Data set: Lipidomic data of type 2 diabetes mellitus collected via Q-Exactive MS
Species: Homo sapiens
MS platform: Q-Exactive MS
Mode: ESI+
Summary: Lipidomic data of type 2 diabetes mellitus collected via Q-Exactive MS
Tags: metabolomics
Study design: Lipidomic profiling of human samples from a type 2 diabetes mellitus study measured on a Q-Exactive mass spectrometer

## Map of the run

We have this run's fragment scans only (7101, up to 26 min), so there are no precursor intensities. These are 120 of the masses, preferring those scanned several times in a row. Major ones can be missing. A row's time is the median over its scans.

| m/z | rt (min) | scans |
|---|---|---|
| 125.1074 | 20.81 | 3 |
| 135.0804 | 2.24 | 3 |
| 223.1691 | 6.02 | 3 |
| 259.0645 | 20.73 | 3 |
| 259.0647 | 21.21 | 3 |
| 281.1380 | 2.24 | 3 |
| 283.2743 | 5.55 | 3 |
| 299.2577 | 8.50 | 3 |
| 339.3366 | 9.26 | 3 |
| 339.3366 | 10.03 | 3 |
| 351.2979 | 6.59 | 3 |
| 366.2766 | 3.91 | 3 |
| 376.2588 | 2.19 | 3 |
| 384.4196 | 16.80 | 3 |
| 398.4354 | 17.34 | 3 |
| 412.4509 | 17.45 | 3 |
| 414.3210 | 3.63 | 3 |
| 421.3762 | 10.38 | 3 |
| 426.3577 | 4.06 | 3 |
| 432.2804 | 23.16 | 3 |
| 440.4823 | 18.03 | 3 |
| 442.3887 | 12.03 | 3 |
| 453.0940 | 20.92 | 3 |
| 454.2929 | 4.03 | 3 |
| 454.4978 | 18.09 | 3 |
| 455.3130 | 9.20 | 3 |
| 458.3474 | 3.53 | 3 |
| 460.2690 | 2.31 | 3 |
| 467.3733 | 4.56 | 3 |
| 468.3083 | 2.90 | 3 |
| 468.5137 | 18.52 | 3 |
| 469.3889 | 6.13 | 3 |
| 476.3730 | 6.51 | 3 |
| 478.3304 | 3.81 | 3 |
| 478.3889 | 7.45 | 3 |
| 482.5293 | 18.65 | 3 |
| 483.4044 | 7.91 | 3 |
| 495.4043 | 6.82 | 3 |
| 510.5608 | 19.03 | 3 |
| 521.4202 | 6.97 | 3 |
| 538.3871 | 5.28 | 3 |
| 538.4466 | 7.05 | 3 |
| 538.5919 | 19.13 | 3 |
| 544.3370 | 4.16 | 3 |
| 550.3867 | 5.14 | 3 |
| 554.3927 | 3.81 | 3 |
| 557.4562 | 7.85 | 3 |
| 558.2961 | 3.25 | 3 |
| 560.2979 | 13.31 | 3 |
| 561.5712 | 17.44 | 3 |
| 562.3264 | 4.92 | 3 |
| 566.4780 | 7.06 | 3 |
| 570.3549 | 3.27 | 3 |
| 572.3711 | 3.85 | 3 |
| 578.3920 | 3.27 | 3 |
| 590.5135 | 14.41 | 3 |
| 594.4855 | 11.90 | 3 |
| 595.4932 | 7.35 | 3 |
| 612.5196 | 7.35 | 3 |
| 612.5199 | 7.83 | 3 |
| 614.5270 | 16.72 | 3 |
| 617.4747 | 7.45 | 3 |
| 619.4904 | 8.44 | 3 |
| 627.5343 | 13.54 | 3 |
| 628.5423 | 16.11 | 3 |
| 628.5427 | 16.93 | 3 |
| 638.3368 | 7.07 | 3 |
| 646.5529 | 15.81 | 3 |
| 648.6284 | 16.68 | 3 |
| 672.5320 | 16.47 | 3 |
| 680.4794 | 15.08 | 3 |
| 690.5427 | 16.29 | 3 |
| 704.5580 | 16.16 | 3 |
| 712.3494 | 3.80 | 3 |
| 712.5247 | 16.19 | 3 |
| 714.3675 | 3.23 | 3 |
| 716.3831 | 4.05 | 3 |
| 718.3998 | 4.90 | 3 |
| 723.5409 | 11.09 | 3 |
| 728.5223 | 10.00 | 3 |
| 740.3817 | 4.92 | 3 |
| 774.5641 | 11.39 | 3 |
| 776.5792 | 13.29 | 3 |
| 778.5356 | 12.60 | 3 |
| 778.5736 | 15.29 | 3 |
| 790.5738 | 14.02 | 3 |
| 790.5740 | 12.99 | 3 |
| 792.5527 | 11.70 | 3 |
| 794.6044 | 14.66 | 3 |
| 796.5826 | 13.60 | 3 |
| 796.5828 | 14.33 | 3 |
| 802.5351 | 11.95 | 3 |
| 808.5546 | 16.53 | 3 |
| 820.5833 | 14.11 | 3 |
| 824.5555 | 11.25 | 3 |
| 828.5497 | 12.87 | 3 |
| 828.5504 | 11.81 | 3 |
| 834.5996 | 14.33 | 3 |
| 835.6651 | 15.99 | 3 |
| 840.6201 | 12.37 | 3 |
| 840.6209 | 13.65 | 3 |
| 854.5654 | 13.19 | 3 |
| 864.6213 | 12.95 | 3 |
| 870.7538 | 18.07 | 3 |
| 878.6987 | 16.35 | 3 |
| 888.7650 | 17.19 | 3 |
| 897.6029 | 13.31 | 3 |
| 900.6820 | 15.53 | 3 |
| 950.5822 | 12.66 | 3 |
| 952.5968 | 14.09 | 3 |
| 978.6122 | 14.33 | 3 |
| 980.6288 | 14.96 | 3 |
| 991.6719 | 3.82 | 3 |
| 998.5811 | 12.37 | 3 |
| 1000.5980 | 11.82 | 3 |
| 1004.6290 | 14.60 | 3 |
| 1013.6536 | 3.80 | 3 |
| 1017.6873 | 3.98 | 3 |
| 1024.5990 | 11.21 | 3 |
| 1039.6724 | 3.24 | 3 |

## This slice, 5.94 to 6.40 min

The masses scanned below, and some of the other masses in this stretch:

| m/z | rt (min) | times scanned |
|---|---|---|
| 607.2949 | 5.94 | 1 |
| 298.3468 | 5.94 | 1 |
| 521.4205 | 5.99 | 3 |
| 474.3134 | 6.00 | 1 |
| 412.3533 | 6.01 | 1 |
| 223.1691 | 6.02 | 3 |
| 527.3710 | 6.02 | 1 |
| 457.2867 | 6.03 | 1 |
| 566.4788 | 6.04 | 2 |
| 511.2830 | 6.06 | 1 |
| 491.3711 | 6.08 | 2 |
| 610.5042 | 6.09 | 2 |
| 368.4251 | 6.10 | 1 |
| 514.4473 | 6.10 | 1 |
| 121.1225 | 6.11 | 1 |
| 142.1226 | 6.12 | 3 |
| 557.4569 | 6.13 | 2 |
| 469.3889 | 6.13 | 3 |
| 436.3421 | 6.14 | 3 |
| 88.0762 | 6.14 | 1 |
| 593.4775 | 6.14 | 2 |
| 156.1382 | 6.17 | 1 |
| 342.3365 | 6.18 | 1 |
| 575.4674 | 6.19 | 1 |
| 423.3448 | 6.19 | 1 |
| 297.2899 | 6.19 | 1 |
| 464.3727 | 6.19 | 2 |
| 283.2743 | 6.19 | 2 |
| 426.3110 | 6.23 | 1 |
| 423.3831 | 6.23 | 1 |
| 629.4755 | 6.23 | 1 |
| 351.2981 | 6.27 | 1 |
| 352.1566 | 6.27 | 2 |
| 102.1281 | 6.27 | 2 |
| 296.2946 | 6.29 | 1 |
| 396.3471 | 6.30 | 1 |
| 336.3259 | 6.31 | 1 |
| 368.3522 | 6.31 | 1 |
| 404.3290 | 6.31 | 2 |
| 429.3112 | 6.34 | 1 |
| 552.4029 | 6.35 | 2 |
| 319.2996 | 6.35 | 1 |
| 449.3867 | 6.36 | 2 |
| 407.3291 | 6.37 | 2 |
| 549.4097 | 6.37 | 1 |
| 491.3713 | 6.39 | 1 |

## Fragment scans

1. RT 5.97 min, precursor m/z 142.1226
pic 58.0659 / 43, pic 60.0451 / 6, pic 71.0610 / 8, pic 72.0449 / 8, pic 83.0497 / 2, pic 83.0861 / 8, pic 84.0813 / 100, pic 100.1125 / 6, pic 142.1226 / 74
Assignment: Ion C8H16NO+, likely [M+H]+ of C8H15NO; structure open.
Assigned peaks:
- 58.0659 C3H8N+ (C5H8O lost)
- 60.0451 C2H6NO+ (C6H10 lost)
- 72.0449 C3H6NO+ (C5H10 lost)
- 83.0861 C6H11+ (C2H5NO lost)
- 84.0813 C5H10N+ (C3H6O lost)
- 100.1125 C6H14N+ (C2H2O lost)
- 142.1226 C8H16NO+ (precursor)

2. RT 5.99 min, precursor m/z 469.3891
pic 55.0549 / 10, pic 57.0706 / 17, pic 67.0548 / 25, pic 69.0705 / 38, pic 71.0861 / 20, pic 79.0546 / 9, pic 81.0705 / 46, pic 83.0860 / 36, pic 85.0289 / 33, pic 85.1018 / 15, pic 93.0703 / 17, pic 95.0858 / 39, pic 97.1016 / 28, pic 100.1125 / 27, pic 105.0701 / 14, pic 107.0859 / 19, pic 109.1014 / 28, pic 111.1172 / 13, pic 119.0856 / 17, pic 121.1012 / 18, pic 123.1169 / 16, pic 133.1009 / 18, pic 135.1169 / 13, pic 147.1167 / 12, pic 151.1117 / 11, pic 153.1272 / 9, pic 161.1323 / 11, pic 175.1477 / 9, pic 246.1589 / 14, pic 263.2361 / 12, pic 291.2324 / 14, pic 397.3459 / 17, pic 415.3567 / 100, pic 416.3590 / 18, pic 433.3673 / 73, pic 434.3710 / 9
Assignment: Fragments with one fitting formula: 151.1117 C10H15O+, 147.1167 C11H15+, 135.1169 C10H15+, 123.1169 C9H15+, 121.1012 C9H13+, 119.0856 C9H11+, 111.1172 C8H15+, 109.1014 C8H13+, 107.0859 C8H11+, 105.0701 C8H9+, 100.1125 C6H14N+, 97.1016 C7H13+, 95.0858 C7H11+, 93.0703 C7H9+, 85.1018 C6H13+, 85.0289 C4H5O2+, 83.0860 C6H11+, 81.0705 C6H9+, 79.0546 C6H7+, 71.0861 C5H11+, 69.0705 C5H9+, 67.0548 C5H7+, 55.0549 C4H7+.

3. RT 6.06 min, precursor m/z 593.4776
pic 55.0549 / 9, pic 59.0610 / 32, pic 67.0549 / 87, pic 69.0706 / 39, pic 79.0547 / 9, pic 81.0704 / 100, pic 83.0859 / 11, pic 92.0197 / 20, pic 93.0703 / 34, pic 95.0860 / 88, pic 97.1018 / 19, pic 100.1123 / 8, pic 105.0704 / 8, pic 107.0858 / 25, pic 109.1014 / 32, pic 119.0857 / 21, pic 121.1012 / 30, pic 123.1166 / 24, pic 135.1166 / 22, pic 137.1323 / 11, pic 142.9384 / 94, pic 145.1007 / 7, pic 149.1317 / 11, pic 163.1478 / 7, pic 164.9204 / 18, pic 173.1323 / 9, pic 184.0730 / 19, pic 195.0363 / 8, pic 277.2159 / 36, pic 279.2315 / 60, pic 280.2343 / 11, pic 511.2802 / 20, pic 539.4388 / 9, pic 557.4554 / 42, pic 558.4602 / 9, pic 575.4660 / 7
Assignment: Tentative composition C36H65O6+.
Assigned peaks:
- 55.0549 C4H7+
- 67.0549 C5H7+
- 69.0706 C5H9+
- 79.0547 C6H7+
- 81.0704 C6H9+
- 83.0859 C6H11+
- 93.0703 C7H9+
- 95.0860 C7H11+
- 97.1018 C7H13+
- 105.0704 C8H9+
- 107.0858 C8H11+
- 109.1014 C8H13+
- 119.0857 C9H11+
- 121.1012 C9H13+
- 123.1166 C9H15+
- 135.1166 C10H15+
- 137.1323 C10H17+
- 145.1007 C11H13+
- 163.1478 C12H19+
- 173.1323 C13H17+

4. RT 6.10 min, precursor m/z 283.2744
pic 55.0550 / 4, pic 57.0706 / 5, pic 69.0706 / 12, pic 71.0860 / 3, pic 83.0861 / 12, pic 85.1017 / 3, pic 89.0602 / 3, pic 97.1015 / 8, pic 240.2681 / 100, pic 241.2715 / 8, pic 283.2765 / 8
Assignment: Ion C17H35N2O+, likely [M+H]+ of C17H34N2O; structure open.

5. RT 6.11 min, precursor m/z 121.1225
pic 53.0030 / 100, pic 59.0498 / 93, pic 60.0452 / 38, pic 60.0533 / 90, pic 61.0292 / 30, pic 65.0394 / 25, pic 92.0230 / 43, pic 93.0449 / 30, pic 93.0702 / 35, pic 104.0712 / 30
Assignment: No confident match or formula.

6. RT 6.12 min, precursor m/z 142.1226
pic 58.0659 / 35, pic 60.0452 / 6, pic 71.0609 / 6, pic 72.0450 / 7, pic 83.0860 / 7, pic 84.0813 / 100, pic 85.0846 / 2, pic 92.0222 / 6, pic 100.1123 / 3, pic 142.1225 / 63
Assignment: Ion C8H16NO+, likely [M+H]+ of C8H15NO; structure open.
Assigned peaks:
- 58.0659 C3H8N+ (C5H8O lost)
- 60.0452 C2H6NO+ (C6H10 lost)
- 72.0450 C3H6NO+ (C5H10 lost)
- 83.0860 C6H11+ (C2H5NO lost)
- 84.0813 C5H10N+ (C3H6O lost)
- 142.1225 C8H16NO+ (precursor)

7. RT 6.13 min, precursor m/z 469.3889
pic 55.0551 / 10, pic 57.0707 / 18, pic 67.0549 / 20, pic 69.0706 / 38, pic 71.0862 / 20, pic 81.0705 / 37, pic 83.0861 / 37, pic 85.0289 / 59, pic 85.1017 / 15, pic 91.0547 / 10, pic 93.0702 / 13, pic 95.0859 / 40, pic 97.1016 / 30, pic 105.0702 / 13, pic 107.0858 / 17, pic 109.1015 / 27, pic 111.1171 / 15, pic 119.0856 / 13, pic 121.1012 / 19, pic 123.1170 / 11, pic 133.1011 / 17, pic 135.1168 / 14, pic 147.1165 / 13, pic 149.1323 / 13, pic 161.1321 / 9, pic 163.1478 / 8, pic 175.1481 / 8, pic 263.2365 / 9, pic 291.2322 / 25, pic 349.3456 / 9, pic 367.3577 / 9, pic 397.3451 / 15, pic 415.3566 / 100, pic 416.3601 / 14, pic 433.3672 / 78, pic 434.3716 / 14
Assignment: Tentative composition C28H53O5+. A better scan would help confirm this.
Assigned peaks:
- 55.0551 C4H7+
- 57.0707 C4H9+
- 67.0549 C5H7+
- 69.0706 C5H9+
- 71.0862 C5H11+
- 81.0705 C6H9+
- 83.0861 C6H11+
- 85.0289 C4H5O2+
- 85.1017 C6H13+
- 91.0547 C7H7+
- 93.0702 C7H9+
- 95.0859 C7H11+
- 97.1016 C7H13+
- 105.0702 C8H9+
- 107.0858 C8H11+
- 109.1015 C8H13+
- 111.1171 C8H15+
- 119.0856 C9H11+
- 121.1012 C9H13+
- 123.1170 C9H15+
- 133.1011 C10H13+
- 135.1168 C10H15+
- 147.1165 C11H15+
- 149.1323 C11H17+
- 161.1321 C12H17+
- 163.1478 C12H19+
- 175.1481 C13H19+
- 367.3577 C24H47O2+

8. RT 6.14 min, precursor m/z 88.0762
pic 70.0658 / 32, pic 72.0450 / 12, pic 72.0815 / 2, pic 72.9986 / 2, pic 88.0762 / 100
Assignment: Ion C4H10NO+, likely [M+H]+ of C4H9NO; structure open.
Assigned peaks:
- 70.0658 C4H8N+ (H2O lost)
- 72.0450 C3H6NO+ (CH4 lost)
- 88.0762 C4H10NO+ (precursor)

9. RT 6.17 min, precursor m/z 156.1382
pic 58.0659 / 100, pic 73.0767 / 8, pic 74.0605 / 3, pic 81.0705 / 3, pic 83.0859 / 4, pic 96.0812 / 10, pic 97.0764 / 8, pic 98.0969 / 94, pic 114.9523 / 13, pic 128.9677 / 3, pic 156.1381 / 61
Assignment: Tentatively Triacetonamine, CC1(C)CC(=O)CC(C)(C)N1 (C9H17NO, [M+H]+).
Assigned peaks:
- 58.0659 C3H8N+ (C6H10O lost)
- 83.0859 C6H11+ (C3H7NO lost)
- 96.0812 C6H10N+ (C3H8O lost)
- 98.0969 C6H12N+ (C3H6O lost)
- 156.1381 C9H18NO+ (precursor)
Chance of each structure for C9H17NO [M+H]+:
- Triacetonamine, CC1(C)CC(=O)CC(C)(C)N1: 0.66
- something else: 0.34

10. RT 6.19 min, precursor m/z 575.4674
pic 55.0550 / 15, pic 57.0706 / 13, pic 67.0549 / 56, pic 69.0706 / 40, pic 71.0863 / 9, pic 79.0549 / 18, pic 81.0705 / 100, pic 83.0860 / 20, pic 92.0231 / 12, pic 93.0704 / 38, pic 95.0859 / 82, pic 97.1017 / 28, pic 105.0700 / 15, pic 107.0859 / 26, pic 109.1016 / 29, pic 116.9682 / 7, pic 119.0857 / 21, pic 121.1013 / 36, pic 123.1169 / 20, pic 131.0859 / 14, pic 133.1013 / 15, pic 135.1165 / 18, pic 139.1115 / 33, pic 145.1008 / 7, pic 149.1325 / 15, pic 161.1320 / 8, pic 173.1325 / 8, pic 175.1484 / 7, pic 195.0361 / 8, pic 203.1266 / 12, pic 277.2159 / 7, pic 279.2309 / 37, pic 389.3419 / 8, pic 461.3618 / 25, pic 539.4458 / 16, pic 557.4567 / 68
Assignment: Tentative composition C36H63O5+. Likely class: Glycerolipids.
Assigned peaks:
- 55.0550 C4H7+
- 57.0706 C4H9+
- 67.0549 C5H7+
- 69.0706 C5H9+
- 71.0863 C5H11+
- 79.0549 C6H7+
- 81.0705 C6H9+
- 83.0860 C6H11+
- 93.0704 C7H9+
- 95.0859 C7H11+
- 97.1017 C7H13+
- 105.0700 C8H9+
- 107.0859 C8H11+
- 109.1016 C8H13+
- 119.0857 C9H11+
- 121.1013 C9H13+
- 123.1169 C9H15+
- 131.0859 C10H11+
- 133.1013 C10H13+
- 135.1165 C10H15+
- 139.1115 C9H15O+
- 145.1008 C11H13+
- 149.1325 C11H17+
- 161.1320 C12H17+
- 173.1325 C13H17+
- 175.1484 C13H19+
- 389.3419 C26H45O2+
- 539.4458 C36H59O3+ (2 H2O lost)
- 557.4567 C36H61O4+ (H2O lost)

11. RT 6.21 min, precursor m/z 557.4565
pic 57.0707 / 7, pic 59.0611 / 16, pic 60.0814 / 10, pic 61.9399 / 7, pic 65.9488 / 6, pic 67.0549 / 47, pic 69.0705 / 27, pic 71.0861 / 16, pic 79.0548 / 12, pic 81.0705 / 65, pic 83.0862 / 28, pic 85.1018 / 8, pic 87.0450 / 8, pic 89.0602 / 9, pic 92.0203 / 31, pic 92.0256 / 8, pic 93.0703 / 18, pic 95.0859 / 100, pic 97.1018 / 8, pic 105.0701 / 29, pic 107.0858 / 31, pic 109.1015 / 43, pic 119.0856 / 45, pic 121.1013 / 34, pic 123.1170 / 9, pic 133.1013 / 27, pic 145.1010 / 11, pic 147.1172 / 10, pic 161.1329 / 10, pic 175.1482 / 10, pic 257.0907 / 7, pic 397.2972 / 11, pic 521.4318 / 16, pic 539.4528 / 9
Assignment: Tentative formulas, best first: C36H61O4+, score 0.85. Under C36H61O4+: assigned product ions: 175.1482 C13H19+, 161.1329 C12H17+, 147.1172 C11H15+, 145.1010 C11H13+, 133.1013 C10H13+, 123.1170 C9H15+, 121.1013 C9H13+, 119.0856 C9H11+, 109.1015 C8H13+, 107.0858 C8H11+, 105.0701 C8H9+, 97.1018 C7H13+, 95.0859 C7H11+, 93.0703 C7H9+, 87.0450 C4H7O2+, 85.1018 C6H13+, 83.0862 C6H11+, 81.0705 C6H9+, 79.0548 C6H7+, 71.0861 C5H11+, 69.0705 C5H9+, 67.0549 C5H7+, 57.0707 C4H9+.

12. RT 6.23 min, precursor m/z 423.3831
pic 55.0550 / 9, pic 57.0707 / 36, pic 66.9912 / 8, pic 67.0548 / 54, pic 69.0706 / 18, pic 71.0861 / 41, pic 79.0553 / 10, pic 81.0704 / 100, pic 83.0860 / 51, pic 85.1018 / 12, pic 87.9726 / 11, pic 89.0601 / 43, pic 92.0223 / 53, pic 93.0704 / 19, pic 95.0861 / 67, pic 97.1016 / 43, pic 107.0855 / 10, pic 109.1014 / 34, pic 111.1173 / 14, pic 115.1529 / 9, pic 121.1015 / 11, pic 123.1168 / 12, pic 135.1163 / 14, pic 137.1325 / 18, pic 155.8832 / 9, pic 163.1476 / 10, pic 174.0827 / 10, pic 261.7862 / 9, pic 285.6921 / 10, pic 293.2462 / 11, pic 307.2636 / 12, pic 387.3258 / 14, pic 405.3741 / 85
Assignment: Ion formula C27H51O3+; adduct and structure open. This ion alone may not settle the call.
Assigned peaks:
- 55.0550 C4H7+
- 57.0707 C4H9+
- 67.0548 C5H7+
- 69.0706 C5H9+
- 71.0861 C5H11+
- 79.0553 C6H7+
- 81.0704 C6H9+
- 83.0860 C6H11+
- 85.1018 C6H13+
- 93.0704 C7H9+
- 95.0861 C7H11+
- 97.1016 C7H13+
- 107.0855 C8H11+
- 109.1014 C8H13+
- 111.1173 C8H15+
- 121.1015 C9H13+
- 123.1168 C9H15+
- 135.1163 C10H15+
- 137.1325 C10H17+
- 163.1476 C12H19+
- 307.2636 C20H35O2+
- 405.3741 C27H49O2+ (H2O lost)

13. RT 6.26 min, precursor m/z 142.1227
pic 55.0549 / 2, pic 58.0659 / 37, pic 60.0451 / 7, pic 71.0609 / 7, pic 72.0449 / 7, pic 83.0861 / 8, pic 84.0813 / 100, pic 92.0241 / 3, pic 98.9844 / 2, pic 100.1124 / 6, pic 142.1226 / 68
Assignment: Ion C8H16NO+, likely [M+H]+ of C8H15NO; structure open.
Assigned peaks:
- 58.0659 C3H8N+ (C5H8O lost)
- 60.0451 C2H6NO+ (C6H10 lost)
- 72.0449 C3H6NO+ (C5H10 lost)
- 83.0861 C6H11+ (C2H5NO lost)
- 84.0813 C5H10N+ (C3H6O lost)
- 100.1124 C6H14N+ (C2H2O lost)
- 142.1226 C8H16NO+ (precursor)

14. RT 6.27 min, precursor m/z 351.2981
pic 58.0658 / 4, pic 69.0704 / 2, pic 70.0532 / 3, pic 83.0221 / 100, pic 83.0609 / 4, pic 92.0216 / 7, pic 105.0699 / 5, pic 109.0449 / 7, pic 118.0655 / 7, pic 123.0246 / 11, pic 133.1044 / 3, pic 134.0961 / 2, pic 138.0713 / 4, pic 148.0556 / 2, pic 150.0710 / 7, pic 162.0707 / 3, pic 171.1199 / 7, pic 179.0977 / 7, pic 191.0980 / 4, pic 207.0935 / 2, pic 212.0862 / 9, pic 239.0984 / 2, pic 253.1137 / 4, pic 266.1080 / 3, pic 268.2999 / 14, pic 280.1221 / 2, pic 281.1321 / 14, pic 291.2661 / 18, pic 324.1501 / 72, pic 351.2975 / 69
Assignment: Fragments with one fitting formula: 118.0655 C8H8N+, 105.0699 C8H9+.

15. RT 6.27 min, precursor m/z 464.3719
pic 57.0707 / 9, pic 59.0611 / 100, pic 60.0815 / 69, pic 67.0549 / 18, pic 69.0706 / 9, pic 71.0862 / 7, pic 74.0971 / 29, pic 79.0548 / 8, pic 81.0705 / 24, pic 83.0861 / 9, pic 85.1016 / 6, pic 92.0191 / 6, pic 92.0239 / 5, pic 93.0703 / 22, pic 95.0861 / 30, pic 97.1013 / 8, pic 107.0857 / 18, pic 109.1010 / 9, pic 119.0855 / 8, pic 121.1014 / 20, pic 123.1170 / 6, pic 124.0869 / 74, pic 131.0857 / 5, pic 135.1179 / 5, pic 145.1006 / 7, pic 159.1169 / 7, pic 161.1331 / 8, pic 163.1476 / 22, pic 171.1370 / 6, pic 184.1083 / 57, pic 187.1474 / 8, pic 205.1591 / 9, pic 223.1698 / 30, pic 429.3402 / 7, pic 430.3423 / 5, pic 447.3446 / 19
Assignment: Tentative composition C28H50NO4+. A better scan would help confirm this.
Assigned peaks:
- 57.0707 C4H9+
- 60.0815 C3H10N+
- 67.0549 C5H7+
- 69.0706 C5H9+
- 71.0862 C5H11+
- 74.0971 C4H12N+
- 79.0548 C6H7+
- 81.0705 C6H9+
- 83.0861 C6H11+
- 85.1016 C6H13+
- 93.0703 C7H9+
- 95.0861 C7H11+
- 97.1013 C7H13+
- 107.0857 C8H11+
- 109.1010 C8H13+
- 119.0855 C9H11+
- 121.1014 C9H13+
- 123.1170 C9H15+
- 131.0857 C10H11+
- 135.1179 C10H15+
- 145.1006 C11H13+
- 159.1169 C12H15+
- 161.1331 C12H17+
- 163.1476 C12H19+
- 205.1591 C14H21O+
- 223.1698 C14H23O2+

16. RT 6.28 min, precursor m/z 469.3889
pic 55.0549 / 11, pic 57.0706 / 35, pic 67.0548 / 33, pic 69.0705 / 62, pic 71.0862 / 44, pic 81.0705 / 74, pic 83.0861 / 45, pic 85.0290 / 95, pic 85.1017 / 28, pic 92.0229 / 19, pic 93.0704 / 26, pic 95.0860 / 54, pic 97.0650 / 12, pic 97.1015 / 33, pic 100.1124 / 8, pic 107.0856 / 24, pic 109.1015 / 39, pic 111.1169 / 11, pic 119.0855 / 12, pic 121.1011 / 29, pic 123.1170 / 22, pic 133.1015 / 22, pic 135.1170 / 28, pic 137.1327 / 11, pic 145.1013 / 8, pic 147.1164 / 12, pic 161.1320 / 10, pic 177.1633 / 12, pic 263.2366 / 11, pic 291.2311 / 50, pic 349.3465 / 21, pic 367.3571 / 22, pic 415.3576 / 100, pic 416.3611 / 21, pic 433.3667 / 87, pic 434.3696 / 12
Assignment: Tentative composition C28H53O5+. A better scan would help confirm this.
Assigned peaks:
- 55.0549 C4H7+
- 57.0706 C4H9+
- 67.0548 C5H7+
- 69.0705 C5H9+
- 71.0862 C5H11+
- 81.0705 C6H9+
- 83.0861 C6H11+
- 85.0290 C4H5O2+
- 85.1017 C6H13+
- 93.0704 C7H9+
- 95.0860 C7H11+
- 97.0650 C6H9O+
- 97.1015 C7H13+
- 107.0856 C8H11+
- 109.1015 C8H13+
- 111.1169 C8H15+
- 119.0855 C9H11+
- 121.1011 C9H13+
- 123.1170 C9H15+
- 133.1015 C10H13+
- 135.1170 C10H15+
- 137.1327 C10H17+
- 145.1013 C11H13+
- 147.1164 C11H15+
- 161.1320 C12H17+
- 349.3465 C24H45O+
- 367.3571 C24H47O2+
- 415.3576 C28H47O2+ (3 H2O lost)

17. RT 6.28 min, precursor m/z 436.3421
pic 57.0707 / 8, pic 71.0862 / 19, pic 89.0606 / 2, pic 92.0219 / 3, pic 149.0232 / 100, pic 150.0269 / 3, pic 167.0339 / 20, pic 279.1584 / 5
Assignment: Ion C26H46NO4+, likely [M+NH4]+ of C26H42O4; structure open. Likely class: Benzene and substituted derivatives.
Assigned peaks:
- 57.0707 C4H9+
- 71.0862 C5H11+
- 149.0232 C8H5O3+
- 167.0339 C8H7O4+
Chance of each structure for C26H42O4 [M+NH4]+:
- Dinonyl phthalate, CCCCCCCCCOC(=O)c1ccccc1C(=O)OCCCCCCCCC: 0.11
- Octyl decyl phthalate, CCCCCCCCCCOC(=O)c1ccccc1C(=O)OCCCCCCCC: 0.05
- 1-O-heptyl 2-O-undecyl benzene-1,2-dicarboxylate, CCCCCCCCCCCOC(=O)c1ccccc1C(=O)OCCCCCCC: 0.04
- bis(2-ethylheptyl) benzene-1,2-dicarboxylate, CCCCCC(CC)COC(=O)c1ccccc1C(=O)OCC(CC)CCCCC: 0.03
- something else: 0.77

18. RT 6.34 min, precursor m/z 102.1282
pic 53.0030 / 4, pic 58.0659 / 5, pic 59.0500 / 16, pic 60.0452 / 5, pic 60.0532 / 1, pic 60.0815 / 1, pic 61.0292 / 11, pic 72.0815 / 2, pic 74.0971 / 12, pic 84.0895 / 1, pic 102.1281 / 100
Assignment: Tentative composition C6H16N+.

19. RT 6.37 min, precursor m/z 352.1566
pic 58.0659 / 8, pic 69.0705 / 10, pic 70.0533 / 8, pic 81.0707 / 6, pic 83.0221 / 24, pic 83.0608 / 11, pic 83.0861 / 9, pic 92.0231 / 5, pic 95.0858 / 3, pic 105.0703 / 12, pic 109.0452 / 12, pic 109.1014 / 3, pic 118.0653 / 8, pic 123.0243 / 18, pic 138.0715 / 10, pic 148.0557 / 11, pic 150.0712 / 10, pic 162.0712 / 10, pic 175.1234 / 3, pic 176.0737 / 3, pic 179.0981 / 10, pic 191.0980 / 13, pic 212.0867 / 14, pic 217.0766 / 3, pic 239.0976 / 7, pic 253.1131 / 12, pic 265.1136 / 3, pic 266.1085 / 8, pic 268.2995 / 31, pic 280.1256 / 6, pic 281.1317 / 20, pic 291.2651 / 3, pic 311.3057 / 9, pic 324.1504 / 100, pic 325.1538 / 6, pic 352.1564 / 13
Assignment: Fragments with one fitting formula: 118.0653 C8H8N+, 105.0703 C8H9+, 83.0861 C6H11+, 83.0608 C4H7N2+, 69.0705 C5H9+.

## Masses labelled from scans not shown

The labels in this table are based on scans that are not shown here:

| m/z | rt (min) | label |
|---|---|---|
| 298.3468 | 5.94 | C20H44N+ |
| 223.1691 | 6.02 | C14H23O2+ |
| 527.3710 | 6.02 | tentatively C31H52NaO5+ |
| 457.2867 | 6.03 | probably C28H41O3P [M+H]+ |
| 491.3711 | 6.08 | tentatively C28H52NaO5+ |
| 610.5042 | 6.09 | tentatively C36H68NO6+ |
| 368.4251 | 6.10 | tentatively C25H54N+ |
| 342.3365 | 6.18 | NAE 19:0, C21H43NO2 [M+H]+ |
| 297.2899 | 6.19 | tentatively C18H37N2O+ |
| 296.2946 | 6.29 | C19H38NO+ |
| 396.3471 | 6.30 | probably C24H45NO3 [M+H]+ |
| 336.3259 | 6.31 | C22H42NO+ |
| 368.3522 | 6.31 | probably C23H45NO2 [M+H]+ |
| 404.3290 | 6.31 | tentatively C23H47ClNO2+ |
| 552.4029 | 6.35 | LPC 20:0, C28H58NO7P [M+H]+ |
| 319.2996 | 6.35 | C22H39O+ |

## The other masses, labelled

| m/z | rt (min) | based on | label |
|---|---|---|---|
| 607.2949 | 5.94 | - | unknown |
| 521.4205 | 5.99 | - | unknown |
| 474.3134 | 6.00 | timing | probably [M+NH4]+ of the molecule that gives 457.2867 (C28H41O3P) |
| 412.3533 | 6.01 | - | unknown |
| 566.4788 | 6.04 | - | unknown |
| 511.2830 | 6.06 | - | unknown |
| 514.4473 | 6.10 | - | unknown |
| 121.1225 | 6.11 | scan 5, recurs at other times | unknown (perhaps background, or a peak's tail) |
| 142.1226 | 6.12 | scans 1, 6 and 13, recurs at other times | probably C8H15NO [M+H]+ (perhaps background, or a peak's tail) |
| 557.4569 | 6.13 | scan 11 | unknown |
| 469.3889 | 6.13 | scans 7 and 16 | tentatively C28H53O5+ |
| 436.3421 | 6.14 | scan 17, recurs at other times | probably C26H42O4 [M+NH4]+ (perhaps background, or a peak's tail) |
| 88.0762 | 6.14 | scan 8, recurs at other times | probably C4H9NO [M+H]+ (perhaps background, or a peak's tail) |
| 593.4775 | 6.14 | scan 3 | tentatively C36H65O6+ |
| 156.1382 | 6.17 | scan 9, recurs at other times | tentatively Triacetonamine, C9H17NO [M+H]+, usually a lab contaminant (perhaps background, or a peak's tail) |
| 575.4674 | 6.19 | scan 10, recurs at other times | tentatively C36H63O5+ (perhaps background, or a peak's tail) |
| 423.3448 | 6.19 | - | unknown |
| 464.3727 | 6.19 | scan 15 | tentatively C28H50NO4+ |
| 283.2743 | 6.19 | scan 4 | probably C17H34N2O [M+H]+ |
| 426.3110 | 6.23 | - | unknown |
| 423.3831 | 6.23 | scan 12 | probably C27H51O3+ |
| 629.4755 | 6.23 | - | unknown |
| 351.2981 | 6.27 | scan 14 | unknown |
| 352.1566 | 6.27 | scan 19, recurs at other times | unknown (perhaps background, or a peak's tail) |
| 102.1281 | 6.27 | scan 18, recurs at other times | tentatively C6H16N+ (perhaps background, or a peak's tail) |
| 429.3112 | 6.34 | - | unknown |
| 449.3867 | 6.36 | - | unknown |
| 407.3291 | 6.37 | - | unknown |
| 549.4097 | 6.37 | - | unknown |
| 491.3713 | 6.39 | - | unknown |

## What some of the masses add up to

- At 6.03 min, 2 masses probably come from one molecule, C28H41O3P: 457.2867 [M+H]+ and 474.3134 [M+NH4]+.